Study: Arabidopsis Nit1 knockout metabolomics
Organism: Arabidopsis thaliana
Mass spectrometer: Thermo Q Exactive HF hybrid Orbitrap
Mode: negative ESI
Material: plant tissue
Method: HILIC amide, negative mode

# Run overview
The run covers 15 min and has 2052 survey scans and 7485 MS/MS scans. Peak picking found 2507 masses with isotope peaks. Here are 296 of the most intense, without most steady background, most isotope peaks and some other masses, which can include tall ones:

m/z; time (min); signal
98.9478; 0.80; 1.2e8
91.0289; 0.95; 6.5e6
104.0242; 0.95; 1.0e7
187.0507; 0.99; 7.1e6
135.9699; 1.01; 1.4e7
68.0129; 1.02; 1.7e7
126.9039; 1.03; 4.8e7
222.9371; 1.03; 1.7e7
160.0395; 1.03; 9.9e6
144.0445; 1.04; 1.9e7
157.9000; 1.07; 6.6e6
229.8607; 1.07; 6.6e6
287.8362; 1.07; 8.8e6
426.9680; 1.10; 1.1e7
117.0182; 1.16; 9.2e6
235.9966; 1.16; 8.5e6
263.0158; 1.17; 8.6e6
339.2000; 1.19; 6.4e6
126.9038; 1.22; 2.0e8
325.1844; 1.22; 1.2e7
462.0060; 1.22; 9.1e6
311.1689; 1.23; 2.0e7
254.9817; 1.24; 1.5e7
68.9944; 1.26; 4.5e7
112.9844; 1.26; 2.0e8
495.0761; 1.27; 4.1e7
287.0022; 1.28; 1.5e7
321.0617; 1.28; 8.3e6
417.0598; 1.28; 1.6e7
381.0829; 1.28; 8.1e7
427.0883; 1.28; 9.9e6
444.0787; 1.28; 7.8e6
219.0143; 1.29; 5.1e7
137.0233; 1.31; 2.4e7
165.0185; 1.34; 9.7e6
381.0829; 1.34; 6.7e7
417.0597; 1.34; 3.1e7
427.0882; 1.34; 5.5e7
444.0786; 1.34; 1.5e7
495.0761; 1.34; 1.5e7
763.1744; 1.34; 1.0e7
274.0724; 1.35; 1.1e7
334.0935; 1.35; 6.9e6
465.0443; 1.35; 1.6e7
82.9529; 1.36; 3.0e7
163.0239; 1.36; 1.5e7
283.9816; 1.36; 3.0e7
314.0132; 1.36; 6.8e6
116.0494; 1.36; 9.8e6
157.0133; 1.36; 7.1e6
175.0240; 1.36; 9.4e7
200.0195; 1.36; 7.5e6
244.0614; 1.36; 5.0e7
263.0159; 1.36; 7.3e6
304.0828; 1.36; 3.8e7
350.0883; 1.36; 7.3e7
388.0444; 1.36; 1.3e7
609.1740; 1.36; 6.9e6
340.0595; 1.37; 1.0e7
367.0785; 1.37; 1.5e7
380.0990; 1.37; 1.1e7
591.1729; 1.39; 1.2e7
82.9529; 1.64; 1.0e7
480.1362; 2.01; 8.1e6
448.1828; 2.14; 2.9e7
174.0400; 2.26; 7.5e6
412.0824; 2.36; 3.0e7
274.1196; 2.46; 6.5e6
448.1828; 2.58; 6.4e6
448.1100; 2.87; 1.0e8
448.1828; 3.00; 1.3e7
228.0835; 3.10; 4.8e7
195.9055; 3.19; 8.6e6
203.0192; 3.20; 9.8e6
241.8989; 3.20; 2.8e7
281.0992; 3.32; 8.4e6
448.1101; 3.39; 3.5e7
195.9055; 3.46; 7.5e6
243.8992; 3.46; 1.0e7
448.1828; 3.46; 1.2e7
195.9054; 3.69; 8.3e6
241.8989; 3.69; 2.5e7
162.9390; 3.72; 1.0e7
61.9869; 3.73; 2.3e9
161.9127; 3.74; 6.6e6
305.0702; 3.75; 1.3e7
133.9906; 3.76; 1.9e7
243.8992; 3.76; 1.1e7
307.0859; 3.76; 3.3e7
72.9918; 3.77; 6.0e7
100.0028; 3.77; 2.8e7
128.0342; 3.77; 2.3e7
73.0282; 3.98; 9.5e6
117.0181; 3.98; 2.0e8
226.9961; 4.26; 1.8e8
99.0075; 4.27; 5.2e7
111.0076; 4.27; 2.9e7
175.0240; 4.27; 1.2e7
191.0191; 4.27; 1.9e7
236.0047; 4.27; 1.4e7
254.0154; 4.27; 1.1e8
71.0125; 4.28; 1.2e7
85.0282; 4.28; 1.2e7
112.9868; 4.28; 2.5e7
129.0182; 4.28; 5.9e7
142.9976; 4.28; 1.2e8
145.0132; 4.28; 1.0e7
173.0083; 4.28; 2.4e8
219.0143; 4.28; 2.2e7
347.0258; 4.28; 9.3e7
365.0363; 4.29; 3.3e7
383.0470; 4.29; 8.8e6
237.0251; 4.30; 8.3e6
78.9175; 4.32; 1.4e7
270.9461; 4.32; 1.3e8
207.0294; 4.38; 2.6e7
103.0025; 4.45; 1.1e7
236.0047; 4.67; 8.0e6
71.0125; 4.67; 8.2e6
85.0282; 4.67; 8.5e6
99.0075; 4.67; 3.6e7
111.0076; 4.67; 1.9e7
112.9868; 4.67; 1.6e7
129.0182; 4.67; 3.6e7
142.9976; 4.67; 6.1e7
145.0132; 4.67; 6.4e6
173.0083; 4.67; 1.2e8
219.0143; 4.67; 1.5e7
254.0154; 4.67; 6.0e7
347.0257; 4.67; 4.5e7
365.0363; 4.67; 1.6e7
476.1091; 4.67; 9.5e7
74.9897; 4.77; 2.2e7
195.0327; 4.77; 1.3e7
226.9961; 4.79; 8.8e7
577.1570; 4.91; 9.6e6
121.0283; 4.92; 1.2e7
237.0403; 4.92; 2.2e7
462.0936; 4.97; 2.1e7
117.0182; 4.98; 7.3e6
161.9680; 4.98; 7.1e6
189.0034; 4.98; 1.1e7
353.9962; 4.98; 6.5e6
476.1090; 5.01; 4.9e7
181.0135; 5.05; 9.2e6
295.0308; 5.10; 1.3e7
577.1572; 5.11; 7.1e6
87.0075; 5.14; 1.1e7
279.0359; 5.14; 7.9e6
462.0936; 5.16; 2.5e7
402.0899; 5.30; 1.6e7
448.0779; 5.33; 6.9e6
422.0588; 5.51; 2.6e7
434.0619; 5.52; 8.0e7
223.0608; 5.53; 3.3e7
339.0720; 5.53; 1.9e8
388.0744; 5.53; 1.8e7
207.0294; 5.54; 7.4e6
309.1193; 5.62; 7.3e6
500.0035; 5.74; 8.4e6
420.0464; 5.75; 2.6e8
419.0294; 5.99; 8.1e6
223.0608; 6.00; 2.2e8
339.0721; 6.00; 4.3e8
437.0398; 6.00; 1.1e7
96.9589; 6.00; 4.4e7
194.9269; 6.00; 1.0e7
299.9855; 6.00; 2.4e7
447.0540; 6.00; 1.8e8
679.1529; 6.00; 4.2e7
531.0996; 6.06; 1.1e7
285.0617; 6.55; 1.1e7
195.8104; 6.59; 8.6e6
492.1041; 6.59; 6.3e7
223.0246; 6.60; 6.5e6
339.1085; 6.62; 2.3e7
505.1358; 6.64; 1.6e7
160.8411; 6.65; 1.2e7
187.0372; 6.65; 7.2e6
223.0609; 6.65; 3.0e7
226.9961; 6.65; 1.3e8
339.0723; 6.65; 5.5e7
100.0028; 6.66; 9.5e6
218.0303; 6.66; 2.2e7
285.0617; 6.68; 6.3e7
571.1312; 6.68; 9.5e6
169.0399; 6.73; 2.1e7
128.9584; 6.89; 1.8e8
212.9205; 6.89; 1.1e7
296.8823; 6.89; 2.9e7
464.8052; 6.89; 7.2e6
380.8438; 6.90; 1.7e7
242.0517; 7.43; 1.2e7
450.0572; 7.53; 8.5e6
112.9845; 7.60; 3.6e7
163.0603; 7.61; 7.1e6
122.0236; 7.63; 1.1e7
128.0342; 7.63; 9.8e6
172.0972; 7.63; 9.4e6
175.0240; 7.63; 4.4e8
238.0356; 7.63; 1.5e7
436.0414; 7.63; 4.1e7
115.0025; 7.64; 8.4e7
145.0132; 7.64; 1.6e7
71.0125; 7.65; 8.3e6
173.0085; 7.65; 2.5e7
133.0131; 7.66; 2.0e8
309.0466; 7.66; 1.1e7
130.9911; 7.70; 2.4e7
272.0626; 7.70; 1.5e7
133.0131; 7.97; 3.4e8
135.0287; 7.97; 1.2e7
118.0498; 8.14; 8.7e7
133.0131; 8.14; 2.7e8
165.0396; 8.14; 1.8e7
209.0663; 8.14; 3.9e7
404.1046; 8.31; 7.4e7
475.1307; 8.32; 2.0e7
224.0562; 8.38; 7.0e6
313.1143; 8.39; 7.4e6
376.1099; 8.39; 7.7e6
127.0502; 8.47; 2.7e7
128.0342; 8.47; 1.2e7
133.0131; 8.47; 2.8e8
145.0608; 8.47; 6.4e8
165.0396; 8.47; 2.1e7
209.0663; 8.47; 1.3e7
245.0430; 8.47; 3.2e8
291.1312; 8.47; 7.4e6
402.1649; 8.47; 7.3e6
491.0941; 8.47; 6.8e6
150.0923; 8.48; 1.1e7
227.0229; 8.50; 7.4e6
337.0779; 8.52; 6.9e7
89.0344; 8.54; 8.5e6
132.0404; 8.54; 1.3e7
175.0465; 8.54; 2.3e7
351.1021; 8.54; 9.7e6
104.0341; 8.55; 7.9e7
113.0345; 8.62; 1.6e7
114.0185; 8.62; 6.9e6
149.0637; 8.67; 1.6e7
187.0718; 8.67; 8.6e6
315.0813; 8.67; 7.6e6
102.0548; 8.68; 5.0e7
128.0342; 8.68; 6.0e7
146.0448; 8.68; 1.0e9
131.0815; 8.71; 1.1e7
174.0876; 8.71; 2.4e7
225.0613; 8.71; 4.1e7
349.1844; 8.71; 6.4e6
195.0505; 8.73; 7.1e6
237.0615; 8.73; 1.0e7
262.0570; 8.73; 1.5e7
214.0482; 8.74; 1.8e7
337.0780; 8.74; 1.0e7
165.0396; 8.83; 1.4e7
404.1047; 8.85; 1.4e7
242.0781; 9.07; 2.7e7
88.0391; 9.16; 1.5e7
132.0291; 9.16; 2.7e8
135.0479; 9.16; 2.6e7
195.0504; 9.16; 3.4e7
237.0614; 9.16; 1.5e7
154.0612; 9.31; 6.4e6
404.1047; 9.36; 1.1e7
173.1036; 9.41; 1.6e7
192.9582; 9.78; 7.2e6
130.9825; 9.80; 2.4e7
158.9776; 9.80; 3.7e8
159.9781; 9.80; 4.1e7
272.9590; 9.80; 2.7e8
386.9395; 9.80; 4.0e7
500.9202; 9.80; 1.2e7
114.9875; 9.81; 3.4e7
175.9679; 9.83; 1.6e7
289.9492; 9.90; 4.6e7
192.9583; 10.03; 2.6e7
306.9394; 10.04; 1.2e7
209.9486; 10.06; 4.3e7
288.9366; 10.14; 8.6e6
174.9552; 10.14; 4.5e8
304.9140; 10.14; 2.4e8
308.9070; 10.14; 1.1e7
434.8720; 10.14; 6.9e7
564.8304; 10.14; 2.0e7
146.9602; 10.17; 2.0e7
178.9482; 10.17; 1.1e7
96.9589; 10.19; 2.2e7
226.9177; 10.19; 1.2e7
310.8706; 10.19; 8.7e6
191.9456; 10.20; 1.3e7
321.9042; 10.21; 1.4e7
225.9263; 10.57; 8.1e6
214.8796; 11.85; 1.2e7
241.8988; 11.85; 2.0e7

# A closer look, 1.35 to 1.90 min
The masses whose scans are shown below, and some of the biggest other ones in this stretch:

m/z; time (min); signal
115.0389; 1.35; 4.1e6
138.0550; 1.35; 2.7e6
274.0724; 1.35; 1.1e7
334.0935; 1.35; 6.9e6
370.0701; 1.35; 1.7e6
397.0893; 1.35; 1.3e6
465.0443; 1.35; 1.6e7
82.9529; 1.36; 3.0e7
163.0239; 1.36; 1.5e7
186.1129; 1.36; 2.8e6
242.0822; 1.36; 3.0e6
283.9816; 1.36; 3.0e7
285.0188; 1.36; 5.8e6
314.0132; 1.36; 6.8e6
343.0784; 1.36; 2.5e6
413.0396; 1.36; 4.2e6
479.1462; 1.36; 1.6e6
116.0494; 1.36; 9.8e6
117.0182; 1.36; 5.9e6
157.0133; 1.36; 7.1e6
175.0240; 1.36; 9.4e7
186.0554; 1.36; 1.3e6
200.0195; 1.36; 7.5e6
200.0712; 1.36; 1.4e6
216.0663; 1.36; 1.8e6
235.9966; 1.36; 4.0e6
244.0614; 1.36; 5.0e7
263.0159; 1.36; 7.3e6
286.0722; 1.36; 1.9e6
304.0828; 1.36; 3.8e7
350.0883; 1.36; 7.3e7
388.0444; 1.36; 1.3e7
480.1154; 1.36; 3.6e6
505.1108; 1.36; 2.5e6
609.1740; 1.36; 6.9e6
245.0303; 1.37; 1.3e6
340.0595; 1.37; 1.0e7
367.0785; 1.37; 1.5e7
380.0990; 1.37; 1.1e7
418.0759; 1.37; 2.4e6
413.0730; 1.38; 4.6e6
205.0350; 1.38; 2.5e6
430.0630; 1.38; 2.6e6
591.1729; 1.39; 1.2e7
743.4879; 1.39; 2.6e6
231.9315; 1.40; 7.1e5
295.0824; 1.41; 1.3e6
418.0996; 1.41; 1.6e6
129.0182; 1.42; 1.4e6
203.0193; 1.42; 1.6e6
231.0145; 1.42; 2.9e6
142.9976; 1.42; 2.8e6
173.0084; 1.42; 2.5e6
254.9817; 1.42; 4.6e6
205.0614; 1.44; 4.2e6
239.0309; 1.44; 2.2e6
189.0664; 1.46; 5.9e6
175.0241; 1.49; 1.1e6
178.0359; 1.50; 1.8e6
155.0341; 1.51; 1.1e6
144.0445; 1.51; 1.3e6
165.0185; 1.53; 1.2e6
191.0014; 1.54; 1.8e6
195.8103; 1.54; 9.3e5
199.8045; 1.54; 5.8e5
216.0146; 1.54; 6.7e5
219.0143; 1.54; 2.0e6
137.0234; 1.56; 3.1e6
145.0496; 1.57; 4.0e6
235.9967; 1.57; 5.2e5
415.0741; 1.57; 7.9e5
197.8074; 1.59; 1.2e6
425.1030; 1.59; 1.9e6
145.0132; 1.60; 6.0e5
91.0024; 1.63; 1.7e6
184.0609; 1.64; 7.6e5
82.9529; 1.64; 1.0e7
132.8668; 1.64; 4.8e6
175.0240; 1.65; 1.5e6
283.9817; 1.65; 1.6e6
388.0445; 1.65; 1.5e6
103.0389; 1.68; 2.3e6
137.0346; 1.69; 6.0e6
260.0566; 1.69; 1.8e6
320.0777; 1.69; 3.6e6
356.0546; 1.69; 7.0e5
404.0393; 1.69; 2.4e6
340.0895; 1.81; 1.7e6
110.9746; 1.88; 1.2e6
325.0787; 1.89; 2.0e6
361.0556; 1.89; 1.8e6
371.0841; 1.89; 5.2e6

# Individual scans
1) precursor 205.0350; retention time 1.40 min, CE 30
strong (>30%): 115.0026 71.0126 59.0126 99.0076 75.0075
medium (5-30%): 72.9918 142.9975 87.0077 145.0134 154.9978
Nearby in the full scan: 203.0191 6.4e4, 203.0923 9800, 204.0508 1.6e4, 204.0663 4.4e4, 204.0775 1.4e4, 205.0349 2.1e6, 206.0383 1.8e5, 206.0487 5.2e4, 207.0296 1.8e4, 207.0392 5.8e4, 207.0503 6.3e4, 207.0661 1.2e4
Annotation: Composition C7H9O7-; not identified further.
Peak assignments:
- 59.0126 C2H3O2-
- 71.0126 C3H3O2-
- 72.9918 C2HO3-
- 75.0075 C2H3O3-
- 87.0077 C3H3O3-
- 99.0076 C4H3O3-
- 115.0026 C4H3O4- (C3H6O3 lost)
- 142.9975 C5H3O5- (C2H6O2 lost)
- 145.0134 C5H5O5- (C2H4O2 lost)

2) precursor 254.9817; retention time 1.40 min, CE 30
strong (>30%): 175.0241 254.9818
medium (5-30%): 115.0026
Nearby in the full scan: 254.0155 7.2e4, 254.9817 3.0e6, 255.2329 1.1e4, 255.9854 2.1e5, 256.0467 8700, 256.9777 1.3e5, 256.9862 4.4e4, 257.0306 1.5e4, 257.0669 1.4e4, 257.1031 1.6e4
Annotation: Ion C6H7O9S-, likely [M-H]- of C6H8O9S; structure open.
Peak assignments:
- 115.0026 C4H3O4-
- 175.0241 C6H7O6- (SO3 lost)
- 254.9818 C6H7O9S- (precursor)
Possible structures for C6H8O9S [M-H]- (probability):
- ascorbic acid 2-sulfate, O=C1OC(C(O)CO)C(O)=C1OS(=O)(=O)O (26%)
- Ascorbic acid 3-sulfate, O=C1OC(C(O)CO)C(OS(=O)(=O)O)=C1O (8%)
- not listed (66%)

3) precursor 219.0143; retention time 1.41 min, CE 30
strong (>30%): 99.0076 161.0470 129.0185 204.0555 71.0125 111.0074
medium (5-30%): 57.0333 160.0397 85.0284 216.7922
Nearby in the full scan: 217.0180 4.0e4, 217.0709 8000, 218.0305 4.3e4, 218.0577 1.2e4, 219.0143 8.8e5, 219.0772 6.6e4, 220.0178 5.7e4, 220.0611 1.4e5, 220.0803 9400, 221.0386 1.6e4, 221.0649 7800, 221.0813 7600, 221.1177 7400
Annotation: Composition C7H7O8-; not identified further.
Peak assignments:
- 57.0333 C3H5O-
- 71.0125 C3H3O2-
- 85.0284 C4H5O2-
- 99.0076 C4H3O3-
- 111.0074 C5H3O3-
- 129.0185 C5H5O4- (C2H2O4 lost)

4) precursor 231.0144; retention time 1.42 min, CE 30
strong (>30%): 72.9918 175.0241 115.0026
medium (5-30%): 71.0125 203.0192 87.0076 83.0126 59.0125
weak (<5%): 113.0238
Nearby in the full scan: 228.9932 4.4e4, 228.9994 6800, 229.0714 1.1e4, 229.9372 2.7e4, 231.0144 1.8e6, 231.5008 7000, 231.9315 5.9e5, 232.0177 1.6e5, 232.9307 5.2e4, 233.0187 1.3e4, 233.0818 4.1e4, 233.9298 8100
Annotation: Composition C8H7O8-; not identified further.
Peak assignments:
- 59.0125 C2H3O2-
- 71.0125 C3H3O2-
- 72.9918 C2HO3-
- 83.0126 C4H3O2-
- 87.0076 C3H3O3-
- 113.0238 C5H5O3-
- 115.0026 C4H3O4-
- 175.0241 C6H7O6- (C2O2 lost)

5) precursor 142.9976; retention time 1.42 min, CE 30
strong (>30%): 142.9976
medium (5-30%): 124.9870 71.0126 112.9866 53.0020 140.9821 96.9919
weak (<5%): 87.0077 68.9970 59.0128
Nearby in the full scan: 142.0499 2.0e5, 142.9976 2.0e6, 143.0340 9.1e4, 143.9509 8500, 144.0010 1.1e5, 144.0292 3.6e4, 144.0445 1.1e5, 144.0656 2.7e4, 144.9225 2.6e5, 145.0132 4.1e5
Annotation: Composition C5H3O5-; not identified further.
Peak assignments:
- 53.0020 C3HO- (C2H2O4 lost)
- 59.0128 C2H3O2- (C3O3 lost)
- 68.9970 C3HO2- (C2H2O3 lost)
- 71.0126 C3H3O2- (C2O3 lost)
- 87.0077 C3H3O3- (C2O2 lost)
- 96.9919 C4HO3- (CH2O2 lost)
- 112.9866 C4HO4- (CH2O lost)
- 142.9976 C5H3O5- (precursor)

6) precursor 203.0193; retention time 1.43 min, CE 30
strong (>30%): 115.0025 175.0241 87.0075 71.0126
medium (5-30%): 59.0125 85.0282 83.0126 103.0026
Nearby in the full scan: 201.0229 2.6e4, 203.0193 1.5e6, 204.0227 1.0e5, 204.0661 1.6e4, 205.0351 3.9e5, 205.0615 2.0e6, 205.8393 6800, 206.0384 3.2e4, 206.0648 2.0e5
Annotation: Composition C7H7O7-; not identified further.
Peak assignments:
- 59.0125 C2H3O2-
- 71.0126 C3H3O2-
- 83.0126 C4H3O2-
- 85.0282 C4H5O2-
- 87.0075 C3H3O3-
- 103.0026 C3H3O4-
- 115.0025 C4H3O4- (C3H4O3 lost)
- 175.0241 C6H7O6- (CO lost)

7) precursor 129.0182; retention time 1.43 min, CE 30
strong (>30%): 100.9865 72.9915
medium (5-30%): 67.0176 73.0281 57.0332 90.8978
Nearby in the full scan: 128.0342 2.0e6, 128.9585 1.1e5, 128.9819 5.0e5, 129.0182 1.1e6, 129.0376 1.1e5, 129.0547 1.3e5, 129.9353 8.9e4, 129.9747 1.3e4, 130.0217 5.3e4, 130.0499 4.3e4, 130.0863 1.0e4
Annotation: Composition C5H5O4-; not identified further.
Peak assignments:
- 57.0332 C3H5O- (C2O3 lost)
- 67.0176 C4H3O- (CH2O3 lost)
- 72.9915 C2HO3- (C3H4O lost)
- 73.0281 C3H5O2- (C2O2 lost)
- 100.9865 C3HO4- (C2H4 lost)

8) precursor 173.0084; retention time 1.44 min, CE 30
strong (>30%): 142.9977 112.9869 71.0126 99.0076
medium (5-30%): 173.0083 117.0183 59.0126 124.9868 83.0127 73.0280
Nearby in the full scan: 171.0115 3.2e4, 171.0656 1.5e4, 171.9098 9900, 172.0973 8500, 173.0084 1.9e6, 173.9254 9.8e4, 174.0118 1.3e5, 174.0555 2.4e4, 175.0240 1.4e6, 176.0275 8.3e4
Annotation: [M-H]-, C6H6O6, O=C1OC(C(O)CO)C(=O)C1=O, Dehydroascorbic acid [level 2]. Belongs to Organoheterocyclic compounds / Lactones.
Peak assignments:
- 59.0126 C2H3O2- acetate or sugar cross-ring ion
- 71.0126 C3H3O2-
- 73.0280 C3H5O2- (C3O4 lost)
- 83.0127 C4H3O2- (C2H2O4 lost)
- 99.0076 C4H3O3- (C2H2O3 lost)
- 112.9869 C4HO4- from *C1OC(=O)C(=O)C1=O
- 142.9977 C5H3O5- (CH2O lost)
- 173.0083 C6H5O6- (precursor)

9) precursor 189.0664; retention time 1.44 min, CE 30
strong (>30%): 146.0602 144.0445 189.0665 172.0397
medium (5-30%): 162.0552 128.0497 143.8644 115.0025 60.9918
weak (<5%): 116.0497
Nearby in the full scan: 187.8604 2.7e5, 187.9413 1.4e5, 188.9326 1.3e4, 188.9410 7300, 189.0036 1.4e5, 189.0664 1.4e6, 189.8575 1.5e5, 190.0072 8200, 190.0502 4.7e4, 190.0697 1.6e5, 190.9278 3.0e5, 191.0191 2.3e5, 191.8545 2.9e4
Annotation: Ion C10H9N2O2-, likely [M-H]- of C10H10N2O2; structure open. Class: Indoles and derivatives.
Peak assignments:
- 116.0497 C8H6N- (C2H3NO2 lost)
- 128.0497 C9H6N- (CH3NO2 lost)
- 144.0445 C9H6NO- (CH3NO lost)
- 146.0602 C9H8NO- (HNCO lost)
- 162.0552 C9H8NO2- (HCN lost)
- 172.0397 C10H6NO2- (NH3 lost)
- 189.0665 C10H9N2O2- (precursor)
Possible structures for C10H10N2O2 [M-H]- (probability):
- 2-(2-hydroxy-1H-indol-3-yl)acetamide, NC(=O)Cc1c(O)[nH]c2ccccc12 (27%)
- 2-(4-hydroxy-1H-indol-3-yl)acetamide, NC(=O)Cc1c[nH]c2cccc(O)c12 (17%)
- 2-(1-hydroxyindol-3-yl)acetamide, NC(=O)Cc1cn(O)c2ccccc12 (4%)
- 2-(5-hydroxy-1H-indol-3-yl)acetamide, NC(=O)Cc1c[nH]c2ccc(O)cc12 (4%)
- NC(=O)Cc1c[nH]c2c(O)cccc12 (in silico) (3%)
- not listed (45%)

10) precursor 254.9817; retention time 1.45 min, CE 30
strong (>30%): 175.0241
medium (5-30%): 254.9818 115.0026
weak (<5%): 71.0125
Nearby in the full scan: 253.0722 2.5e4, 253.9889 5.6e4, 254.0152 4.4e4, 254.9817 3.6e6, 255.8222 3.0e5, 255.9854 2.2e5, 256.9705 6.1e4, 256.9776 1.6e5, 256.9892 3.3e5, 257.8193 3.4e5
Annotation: Ion C6H7O9S-, likely [M-H]- of C6H8O9S; structure open.
Peak assignments:
- 71.0125 C3H3O2-
- 115.0026 C4H3O4-
- 175.0241 C6H7O6- (SO3 lost)
- 254.9818 C6H7O9S- (precursor)
Possible structures for C6H8O9S [M-H]- (probability):
- ascorbic acid 2-sulfate, O=C1OC(C(O)CO)C(O)=C1OS(=O)(=O)O (26%)
- Ascorbic acid 3-sulfate, O=C1OC(C(O)CO)C(OS(=O)(=O)O)=C1O (8%)
- not listed (66%)

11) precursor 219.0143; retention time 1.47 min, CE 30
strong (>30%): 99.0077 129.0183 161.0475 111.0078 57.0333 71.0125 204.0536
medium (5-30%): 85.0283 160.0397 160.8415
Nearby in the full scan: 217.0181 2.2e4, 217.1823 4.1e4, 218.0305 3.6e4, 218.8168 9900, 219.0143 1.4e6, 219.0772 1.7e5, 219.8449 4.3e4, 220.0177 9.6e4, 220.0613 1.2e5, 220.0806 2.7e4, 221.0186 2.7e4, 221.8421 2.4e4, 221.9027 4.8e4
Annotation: Composition C7H7O8-; not identified further.
Peak assignments:
- 57.0333 C3H5O-
- 71.0125 C3H3O2-
- 85.0283 C4H5O2-
- 99.0077 C4H3O3-
- 111.0078 C5H3O3-
- 129.0183 C5H5O4- (C2H2O4 lost)

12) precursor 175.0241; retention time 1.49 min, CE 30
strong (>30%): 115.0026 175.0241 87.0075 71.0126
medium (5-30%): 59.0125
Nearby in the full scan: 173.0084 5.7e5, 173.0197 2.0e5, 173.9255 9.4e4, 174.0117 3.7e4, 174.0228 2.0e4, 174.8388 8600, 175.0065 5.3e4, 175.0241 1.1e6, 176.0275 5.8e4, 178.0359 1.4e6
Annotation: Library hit: Ascorbic acid; C6H8O6; [M-H]-; O=C1OC(C(O)CO)C(O)=C1O. Could also be OCC(O)c1oc(O)c(O)c1O. Belongs to Dihydrofurans.
Peak assignments:
- 59.0125 C2H3O2-
- 71.0126 C3H3O2-
- 87.0075 C3H3O3- (C3H4O3 lost)
- 115.0026 C4H3O4- (C2H4O2 lost)
- 175.0241 C6H7O6- (precursor)

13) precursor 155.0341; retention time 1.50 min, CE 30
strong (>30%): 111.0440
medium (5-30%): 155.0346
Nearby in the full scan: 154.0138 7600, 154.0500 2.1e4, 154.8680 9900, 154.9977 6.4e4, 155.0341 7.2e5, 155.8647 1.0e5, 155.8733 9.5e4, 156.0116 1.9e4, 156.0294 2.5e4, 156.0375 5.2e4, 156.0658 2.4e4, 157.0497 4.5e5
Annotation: Composition C7H7O4-; not identified further. This ion alone may not settle the call.
Peak assignments:
- 111.0440 C6H7O2- (CO2 lost)
- 155.0346 C7H7O4- (precursor)

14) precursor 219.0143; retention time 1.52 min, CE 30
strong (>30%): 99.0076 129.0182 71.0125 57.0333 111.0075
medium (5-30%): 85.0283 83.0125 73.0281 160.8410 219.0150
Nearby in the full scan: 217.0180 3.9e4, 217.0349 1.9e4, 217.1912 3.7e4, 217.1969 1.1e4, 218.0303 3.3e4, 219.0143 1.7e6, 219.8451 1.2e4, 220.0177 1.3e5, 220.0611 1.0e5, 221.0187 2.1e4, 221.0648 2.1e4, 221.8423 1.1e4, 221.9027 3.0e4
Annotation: Composition C7H7O8-; not identified further.
Peak assignments:
- 57.0333 C3H5O-
- 71.0125 C3H3O2-
- 73.0281 C3H5O2-
- 83.0125 C4H3O2-
- 85.0283 C4H5O2-
- 99.0076 C4H3O3-
- 111.0075 C5H3O3-
- 129.0182 C5H5O4- (C2H2O4 lost)
- 219.0150 C7H7O8- (precursor)

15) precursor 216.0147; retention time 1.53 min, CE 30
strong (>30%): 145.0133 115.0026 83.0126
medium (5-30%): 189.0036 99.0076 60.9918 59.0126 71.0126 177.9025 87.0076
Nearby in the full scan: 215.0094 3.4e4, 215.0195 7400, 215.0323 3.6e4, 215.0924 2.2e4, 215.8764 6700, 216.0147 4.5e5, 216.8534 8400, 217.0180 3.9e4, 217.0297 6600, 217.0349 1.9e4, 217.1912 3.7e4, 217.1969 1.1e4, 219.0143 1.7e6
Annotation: Ion C7H6NO7-, likely [M-H]- of C7H7NO7; structure open.
Peak assignments:
- 59.0126 C2H3O2-
- 60.9918 CHO3-
- 71.0126 C3H3O2-
- 83.0126 C4H3O2-
- 87.0076 C3H3O3-
- 99.0076 C4H3O3-
- 115.0026 C4H3O4-
- 145.0133 C5H5O5- (C2HNO2 lost)

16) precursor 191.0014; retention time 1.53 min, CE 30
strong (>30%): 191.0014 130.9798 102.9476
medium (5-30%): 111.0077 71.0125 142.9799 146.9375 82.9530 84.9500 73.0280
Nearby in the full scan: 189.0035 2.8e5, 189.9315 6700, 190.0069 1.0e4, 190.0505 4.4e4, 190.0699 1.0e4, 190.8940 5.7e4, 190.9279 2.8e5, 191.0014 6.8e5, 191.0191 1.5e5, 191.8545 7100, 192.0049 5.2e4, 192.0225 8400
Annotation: Tentative composition C6H5O7-. What was isolated is the M+2 isotope of that ion.

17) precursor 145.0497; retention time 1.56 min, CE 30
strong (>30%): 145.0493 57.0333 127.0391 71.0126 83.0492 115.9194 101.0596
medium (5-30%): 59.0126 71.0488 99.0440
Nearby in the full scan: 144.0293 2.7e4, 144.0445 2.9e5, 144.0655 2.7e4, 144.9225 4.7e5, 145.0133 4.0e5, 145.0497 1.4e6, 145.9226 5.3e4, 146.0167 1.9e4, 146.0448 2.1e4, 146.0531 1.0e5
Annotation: Composition C6H9O4-; not identified further.
Peak assignments:
- 57.0333 C3H5O- (C3H4O3 lost)
- 59.0126 C2H3O2- (C4H6O2 lost)
- 71.0126 C3H3O2- (C3H6O2 lost)
- 71.0488 C4H7O- (C2H2O3 lost)
- 83.0492 C5H7O- (CH2O3 lost)
- 99.0440 C5H7O2- (CH2O2 lost)
- 101.0596 C5H9O2- (CO2 lost)
- 127.0391 C6H7O3- (H2O lost)
- 145.0493 C6H9O4- (precursor)

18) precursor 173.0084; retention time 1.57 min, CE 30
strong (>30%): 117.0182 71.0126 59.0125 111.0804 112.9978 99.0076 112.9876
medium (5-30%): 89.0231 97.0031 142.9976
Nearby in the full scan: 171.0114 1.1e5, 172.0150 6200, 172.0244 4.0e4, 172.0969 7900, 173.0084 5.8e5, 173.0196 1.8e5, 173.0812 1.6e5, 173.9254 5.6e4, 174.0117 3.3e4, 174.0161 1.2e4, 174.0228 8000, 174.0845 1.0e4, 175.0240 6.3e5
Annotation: Composition C6H5O6-; not identified further.
Peak assignments:
- 59.0125 C2H3O2-
- 71.0126 C3H3O2-
- 89.0231 C3H5O3- (C3O3 lost)
- 99.0076 C4H3O3- (C2H2O3 lost)
- 112.9876 C4HO4- (C2H4O2 lost)
- 117.0182 C4H5O4- (C2O2 lost)
- 142.9976 C5H3O5- (CH2O lost)

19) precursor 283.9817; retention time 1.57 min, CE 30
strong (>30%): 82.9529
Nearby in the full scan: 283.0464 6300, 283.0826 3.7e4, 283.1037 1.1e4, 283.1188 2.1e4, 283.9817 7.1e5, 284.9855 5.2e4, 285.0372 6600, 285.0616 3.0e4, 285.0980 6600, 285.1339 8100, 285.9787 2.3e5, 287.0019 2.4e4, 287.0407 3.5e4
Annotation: Likely inorganic or metal-containing ion. A better scan would help confirm this.

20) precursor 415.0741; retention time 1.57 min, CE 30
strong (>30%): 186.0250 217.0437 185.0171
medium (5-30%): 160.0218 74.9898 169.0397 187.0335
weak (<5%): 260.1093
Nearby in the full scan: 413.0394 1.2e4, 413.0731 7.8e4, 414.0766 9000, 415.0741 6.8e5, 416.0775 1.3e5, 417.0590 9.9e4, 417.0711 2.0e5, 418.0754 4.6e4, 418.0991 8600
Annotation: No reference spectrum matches. Candidate ion formulas, none certain: C17H20ClN2O6S-, score 0.09.

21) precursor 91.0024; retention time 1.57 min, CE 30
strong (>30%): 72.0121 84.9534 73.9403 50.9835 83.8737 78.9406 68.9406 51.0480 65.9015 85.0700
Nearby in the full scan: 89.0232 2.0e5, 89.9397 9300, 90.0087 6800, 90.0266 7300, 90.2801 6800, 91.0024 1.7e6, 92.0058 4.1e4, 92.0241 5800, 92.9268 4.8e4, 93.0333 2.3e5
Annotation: Likely inorganic or metal-containing ion.

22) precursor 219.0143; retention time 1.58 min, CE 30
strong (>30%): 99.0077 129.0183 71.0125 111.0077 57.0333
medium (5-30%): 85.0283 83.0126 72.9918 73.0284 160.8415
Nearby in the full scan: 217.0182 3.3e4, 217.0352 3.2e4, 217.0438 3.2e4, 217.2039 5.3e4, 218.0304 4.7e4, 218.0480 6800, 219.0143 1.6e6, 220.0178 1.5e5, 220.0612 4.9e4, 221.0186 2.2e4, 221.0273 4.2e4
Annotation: Composition C7H7O8-; not identified further.
Peak assignments:
- 57.0333 C3H5O-
- 71.0125 C3H3O2-
- 72.9918 C2HO3-
- 73.0284 C3H5O2-
- 83.0126 C4H3O2-
- 85.0283 C4H5O2-
- 99.0077 C4H3O3-
- 111.0077 C5H3O3-
- 129.0183 C5H5O4- (C2H2O4 lost)

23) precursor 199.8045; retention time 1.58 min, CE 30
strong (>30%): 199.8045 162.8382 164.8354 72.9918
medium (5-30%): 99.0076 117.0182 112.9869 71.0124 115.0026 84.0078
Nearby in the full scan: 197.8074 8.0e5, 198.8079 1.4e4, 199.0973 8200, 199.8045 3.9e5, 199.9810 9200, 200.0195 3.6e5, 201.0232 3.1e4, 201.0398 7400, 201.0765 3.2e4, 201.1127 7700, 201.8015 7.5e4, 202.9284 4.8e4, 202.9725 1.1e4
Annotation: Likely inorganic or metal-containing ion. A better scan would help confirm this.

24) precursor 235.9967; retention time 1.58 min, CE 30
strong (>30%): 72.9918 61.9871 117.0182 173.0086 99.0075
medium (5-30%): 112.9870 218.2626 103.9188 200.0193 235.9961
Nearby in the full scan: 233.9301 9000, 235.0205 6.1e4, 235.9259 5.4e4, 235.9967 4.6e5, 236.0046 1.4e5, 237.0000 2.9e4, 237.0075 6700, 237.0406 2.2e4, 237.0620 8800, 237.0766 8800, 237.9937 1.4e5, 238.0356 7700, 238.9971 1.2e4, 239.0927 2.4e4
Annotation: Tentative composition C7H7ClNO6-.
Peak assignments:
- 72.9918 C2HO3-
- 99.0075 C4H3O3-
- 112.9870 C4HO4-
- 117.0182 C4H5O4-
- 173.0086 C6H5O6- (CH2ClN lost)
- 200.0193 C7H6NO6- (HCl lost)
- 235.9961 C7H7ClNO6- (precursor)

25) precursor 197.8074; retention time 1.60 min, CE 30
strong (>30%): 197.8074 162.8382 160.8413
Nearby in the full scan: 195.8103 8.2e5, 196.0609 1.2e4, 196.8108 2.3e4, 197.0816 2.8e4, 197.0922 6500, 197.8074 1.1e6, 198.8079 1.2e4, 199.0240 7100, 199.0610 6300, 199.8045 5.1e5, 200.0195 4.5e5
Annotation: Likely inorganic or metal-containing ion. A better scan would help confirm this.

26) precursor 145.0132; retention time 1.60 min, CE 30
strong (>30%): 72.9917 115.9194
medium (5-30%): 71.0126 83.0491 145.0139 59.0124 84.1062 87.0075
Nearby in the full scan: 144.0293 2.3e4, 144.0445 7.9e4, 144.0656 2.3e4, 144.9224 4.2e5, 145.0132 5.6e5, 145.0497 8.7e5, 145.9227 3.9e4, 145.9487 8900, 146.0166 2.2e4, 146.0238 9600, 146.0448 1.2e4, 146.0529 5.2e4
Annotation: Tentative composition C5H5O5-. The spectrum may be mixed.
Peak assignments:
- 59.0124 C2H3O2- (C3H2O3 lost)
- 71.0126 C3H3O2- (C2H2O3 lost)
- 72.9917 C2HO3- (C3H4O2 lost)
- 87.0075 C3H3O3- (C2H2O2 lost)
- 145.0139 C5H5O5- (precursor)

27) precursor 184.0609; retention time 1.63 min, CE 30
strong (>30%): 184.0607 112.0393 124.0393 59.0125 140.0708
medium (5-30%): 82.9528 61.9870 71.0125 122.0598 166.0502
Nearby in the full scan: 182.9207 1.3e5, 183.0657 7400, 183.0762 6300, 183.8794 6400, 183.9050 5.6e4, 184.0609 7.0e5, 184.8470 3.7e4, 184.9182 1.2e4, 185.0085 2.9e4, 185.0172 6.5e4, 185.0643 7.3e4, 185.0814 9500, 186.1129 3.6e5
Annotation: Composition C8H10NO4-; not identified further.
Peak assignments:
- 59.0125 C2H3O2-
- 71.0125 C3H3O2-
- 112.0393 C5H6NO2- (C3H4O2 lost)
- 122.0598 C7H8NO- (CH2O3 lost)
- 124.0393 C6H6NO2- (C2H4O2 lost)
- 140.0708 C7H10NO2- (CO2 lost)
- 166.0502 C8H8NO3- (H2O lost)
- 184.0607 C8H10NO4- (precursor)

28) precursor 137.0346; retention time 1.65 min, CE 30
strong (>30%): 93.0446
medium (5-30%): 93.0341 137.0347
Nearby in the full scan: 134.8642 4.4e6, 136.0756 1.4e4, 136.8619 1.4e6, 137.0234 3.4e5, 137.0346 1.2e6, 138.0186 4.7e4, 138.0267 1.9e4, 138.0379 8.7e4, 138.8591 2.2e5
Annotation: Ion C6H5N2O2-, likely [M-H]- of C6H6N2O2; structure open. The spectrum may be mixed.
Peak assignments:
- 93.0446 C5H5N2- (CO2 lost)
- 137.0347 C6H5N2O2- (precursor)
Possible structures for C6H6N2O2 [M-H]- (probability):
- 2-aminonicotinic acid, Nc1ncccc1C(=O)O (14%)
- Urocanic acid, O=C(O)C=Cc1cnc[nH]1 (8%)
- 4-aminonicotinic acid, Nc1ccncc1C(=O)O (6%)
- 6-aminonicotinic acid, Nc1ccc(C(=O)O)cn1 (5%)
- 3-Aminopicolinic acid, Nc1cccnc1C(=O)O (5%)
- not listed (62%)

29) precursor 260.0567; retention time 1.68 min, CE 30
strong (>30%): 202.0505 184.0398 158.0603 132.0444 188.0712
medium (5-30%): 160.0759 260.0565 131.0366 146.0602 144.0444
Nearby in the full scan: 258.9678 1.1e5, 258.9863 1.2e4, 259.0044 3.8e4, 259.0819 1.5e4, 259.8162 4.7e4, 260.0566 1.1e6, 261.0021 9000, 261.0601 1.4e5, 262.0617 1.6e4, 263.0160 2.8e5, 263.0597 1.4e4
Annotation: Ion C13H10NO5-, likely [M-H]- of C13H11NO5; structure open.
Peak assignments:
- 131.0366 C8H5NO-•
- 132.0444 C8H6NO-
- 144.0444 C9H6NO-
- 146.0602 C9H8NO-
- 158.0603 C10H8NO-
- 160.0759 C10H10NO- (C3O4 lost)
- 184.0398 C11H6NO2- (C2H4O3 lost)
- 188.0712 C11H10NO2- (C2O3 lost)
- 260.0565 C13H10NO5- (precursor)

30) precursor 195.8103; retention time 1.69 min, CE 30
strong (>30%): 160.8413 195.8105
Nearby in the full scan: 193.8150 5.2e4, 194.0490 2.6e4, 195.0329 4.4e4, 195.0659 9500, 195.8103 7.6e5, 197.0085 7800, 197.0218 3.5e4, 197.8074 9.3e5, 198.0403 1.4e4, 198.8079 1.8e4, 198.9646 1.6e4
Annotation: Likely inorganic or metal-containing ion.

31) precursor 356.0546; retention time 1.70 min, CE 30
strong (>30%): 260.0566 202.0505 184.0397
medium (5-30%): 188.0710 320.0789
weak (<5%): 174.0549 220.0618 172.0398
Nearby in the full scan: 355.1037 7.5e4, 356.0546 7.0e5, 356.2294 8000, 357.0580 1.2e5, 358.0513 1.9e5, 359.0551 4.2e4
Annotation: Tentative composition C15H15ClNO7-. This ion alone may not settle the call.

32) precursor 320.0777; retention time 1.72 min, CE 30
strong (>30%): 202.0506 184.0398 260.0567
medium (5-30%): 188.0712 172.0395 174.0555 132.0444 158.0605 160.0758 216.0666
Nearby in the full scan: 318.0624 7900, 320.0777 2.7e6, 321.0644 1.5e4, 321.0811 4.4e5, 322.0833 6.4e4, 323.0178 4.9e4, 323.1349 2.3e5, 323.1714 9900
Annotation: Tentative composition C15H14NO7-.

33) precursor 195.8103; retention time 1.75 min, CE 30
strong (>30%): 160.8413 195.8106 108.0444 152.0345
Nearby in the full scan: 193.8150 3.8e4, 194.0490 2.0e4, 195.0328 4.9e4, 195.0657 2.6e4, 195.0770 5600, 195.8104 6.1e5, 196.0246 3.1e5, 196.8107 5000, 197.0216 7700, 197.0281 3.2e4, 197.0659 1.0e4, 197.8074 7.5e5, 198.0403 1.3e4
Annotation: Likely inorganic or metal-containing ion. A better scan would help confirm this.

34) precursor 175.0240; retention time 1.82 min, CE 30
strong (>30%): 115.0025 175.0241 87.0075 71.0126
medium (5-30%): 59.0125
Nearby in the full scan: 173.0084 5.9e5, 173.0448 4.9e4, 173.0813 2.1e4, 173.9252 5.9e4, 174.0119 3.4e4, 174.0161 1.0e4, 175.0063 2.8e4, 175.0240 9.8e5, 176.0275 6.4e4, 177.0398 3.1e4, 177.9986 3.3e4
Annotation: [M-H]- of Ascorbic acid (C6H8O6); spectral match. O=C1OC(C(O)CO)C(O)=C1O The spectrum does not separate it from OCC(O)c1oc(O)c(O)c1O. Belongs to Organoheterocyclic compounds > Dihydrofurans.
Peak assignments:
- 59.0125 C2H3O2-
- 71.0126 C3H3O2-
- 87.0075 C3H3O3- (C3H4O3 lost)
- 115.0025 C4H3O4- (C2H4O2 lost)
- 175.0241 C6H7O6- (precursor)

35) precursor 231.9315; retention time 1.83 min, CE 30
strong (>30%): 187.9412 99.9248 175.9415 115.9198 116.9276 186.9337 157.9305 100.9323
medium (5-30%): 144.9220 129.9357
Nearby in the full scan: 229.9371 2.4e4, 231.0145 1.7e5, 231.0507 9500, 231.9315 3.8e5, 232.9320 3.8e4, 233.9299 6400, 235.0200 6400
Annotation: Likely inorganic or metal-containing ion.

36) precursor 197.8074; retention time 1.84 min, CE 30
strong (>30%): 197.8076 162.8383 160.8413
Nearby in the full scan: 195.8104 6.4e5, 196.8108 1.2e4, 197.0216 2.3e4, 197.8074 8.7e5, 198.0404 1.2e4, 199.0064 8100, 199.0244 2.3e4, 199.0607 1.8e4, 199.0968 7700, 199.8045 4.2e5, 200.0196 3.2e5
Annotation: Likely inorganic or metal-containing ion. A better scan would help confirm this.

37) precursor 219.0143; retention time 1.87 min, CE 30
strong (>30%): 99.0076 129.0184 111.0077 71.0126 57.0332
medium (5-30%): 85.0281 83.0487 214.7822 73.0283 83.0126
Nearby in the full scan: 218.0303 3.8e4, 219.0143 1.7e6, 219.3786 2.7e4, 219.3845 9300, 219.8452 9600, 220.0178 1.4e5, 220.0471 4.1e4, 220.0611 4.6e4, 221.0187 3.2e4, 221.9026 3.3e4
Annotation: Composition C7H7O8-; not identified further.
Peak assignments:
- 57.0332 C3H5O-
- 71.0126 C3H3O2-
- 73.0283 C3H5O2-
- 83.0126 C4H3O2-
- 85.0281 C4H5O2-
- 99.0076 C4H3O3-
- 111.0077 C5H3O3-
- 129.0184 C5H5O4- (C2H2O4 lost)

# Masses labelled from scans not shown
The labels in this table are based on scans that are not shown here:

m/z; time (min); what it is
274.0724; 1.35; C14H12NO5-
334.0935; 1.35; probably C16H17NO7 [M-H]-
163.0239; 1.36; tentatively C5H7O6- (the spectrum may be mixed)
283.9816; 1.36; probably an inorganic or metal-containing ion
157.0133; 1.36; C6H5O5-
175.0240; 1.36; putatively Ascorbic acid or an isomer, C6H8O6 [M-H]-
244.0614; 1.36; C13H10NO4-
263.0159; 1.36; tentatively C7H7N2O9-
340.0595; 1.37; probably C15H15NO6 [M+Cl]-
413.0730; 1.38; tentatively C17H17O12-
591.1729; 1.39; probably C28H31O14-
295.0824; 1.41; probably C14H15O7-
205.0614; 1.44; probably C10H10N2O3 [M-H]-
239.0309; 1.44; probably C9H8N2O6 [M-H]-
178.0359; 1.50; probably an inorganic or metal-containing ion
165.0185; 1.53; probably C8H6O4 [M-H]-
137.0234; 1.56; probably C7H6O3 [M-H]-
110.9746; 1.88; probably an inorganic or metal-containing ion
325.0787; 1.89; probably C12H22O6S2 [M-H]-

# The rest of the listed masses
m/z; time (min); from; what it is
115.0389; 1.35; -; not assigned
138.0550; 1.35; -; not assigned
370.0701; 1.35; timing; probably [M+Cl]- of the molecule that gives 334.0935 (C16H17NO7)
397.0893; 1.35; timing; probably [M+NO3]- of the molecule that gives 334.0935 (C16H17NO7)
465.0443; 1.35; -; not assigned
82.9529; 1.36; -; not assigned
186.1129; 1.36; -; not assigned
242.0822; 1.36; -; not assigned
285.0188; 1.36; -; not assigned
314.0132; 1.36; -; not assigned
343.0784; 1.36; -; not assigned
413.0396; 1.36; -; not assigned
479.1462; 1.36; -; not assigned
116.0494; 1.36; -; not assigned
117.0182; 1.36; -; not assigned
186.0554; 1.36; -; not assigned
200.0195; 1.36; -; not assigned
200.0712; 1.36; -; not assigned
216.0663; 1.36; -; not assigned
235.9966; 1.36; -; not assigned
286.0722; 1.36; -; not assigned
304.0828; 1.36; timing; probably [M-H]- of the molecule that gives 340.0595 (C15H15NO6)
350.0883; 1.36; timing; probably [M+HCOO]- of the molecule that gives 340.0595 (C15H15NO6)
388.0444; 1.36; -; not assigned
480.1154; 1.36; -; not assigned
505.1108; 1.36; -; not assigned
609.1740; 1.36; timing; probably [2M-H]- of the molecule that gives 340.0595 (C15H15NO6)
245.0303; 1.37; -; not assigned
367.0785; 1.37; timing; probably [M+NO3]- of the molecule that gives 340.0595 (C15H15NO6)
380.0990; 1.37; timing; probably [M+HCOO]- of the molecule that gives 334.0935 (C16H17NO7)
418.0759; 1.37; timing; probably [M+CF3COO]- of the molecule that gives 340.0595 (C15H15NO6)
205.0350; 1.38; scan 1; C7H9O7-
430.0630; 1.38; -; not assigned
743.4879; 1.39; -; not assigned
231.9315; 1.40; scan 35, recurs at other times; probably an inorganic or metal-containing ion (perhaps background, or a peak's tail)
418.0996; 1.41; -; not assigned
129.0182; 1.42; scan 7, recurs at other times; C5H5O4- (perhaps background, or a peak's tail)
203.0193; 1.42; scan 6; C7H7O7-
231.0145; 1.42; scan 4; C8H7O8-
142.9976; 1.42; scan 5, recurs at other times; C5H3O5- (perhaps background, or a peak's tail)
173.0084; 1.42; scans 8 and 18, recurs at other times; putatively Dehydroascorbic acid, C6H6O6 [M-H]- (perhaps background, or a peak's tail)
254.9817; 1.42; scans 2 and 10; probably C6H8O9S [M-H]-
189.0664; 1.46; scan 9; probably C10H10N2O2 [M-H]-
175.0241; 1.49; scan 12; putatively Ascorbic acid or an isomer, C6H8O6 [M-H]-
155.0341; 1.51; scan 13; probably C7H7O4-
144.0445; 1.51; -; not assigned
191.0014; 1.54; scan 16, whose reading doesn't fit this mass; not assigned
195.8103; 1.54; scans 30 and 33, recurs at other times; probably an inorganic or metal-containing ion (perhaps background, or a peak's tail)
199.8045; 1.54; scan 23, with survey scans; probably an isotope peak of 197.8074
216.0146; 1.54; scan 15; probably C7H7NO7 [M-H]-
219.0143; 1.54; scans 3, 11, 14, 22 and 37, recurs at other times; C7H7O8- (perhaps background, or a peak's tail)
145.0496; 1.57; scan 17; C6H9O4-
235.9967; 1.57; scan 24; tentatively C7H7ClNO6-
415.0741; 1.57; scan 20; not assigned
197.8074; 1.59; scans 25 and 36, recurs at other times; probably an inorganic or metal-containing ion (perhaps background, or a peak's tail)
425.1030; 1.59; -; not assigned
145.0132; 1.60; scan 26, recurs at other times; tentatively C5H5O5- (the spectrum may be mixed) (perhaps background, or a peak's tail)
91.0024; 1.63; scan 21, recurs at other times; probably an inorganic or metal-containing ion (perhaps background, or a peak's tail)
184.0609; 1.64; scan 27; C8H10NO4-
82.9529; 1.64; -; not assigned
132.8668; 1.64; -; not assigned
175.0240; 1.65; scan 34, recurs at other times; putatively Ascorbic acid or an isomer, C6H8O6 [M-H]- (perhaps background, or a peak's tail)
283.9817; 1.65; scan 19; probably an inorganic or metal-containing ion
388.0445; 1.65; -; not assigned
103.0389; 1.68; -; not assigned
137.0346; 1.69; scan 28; probably C6H6N2O2 [M-H]- (the spectrum may be mixed)
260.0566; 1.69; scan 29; probably C13H11NO5 [M-H]-
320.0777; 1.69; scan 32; tentatively C15H14NO7-
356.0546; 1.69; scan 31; tentatively C15H15ClNO7-
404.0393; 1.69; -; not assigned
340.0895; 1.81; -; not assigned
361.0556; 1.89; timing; probably [M+Cl]- of the molecule that gives 325.0787 (C12H22O6S2)
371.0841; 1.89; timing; probably [M+HCOO]- of the molecule that gives 325.0787 (C12H22O6S2)

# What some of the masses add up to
- At 1.35 min, 4 masses probably come from one molecule, C16H17NO7: 334.0935 [M-H]-, 380.0990 [M+HCOO]-, 370.0701 [M+Cl]- and 397.0893 [M+NO3]-.
- At 1.37 min, 6 masses probably come from one molecule, C15H15NO6: 340.0595 [M+Cl]-, 304.0828 [M-H]-, 350.0883 [M+HCOO]-, 367.0785 [M+NO3]-, 418.0759 [M+CF3COO]- and 609.1740 [2M-H]-.
- At 1.89 min, 3 masses probably come from one molecule, C12H22O6S2: 325.0787 [M-H]-, 371.0841 [M+HCOO]- and 361.0556 [M+Cl]-.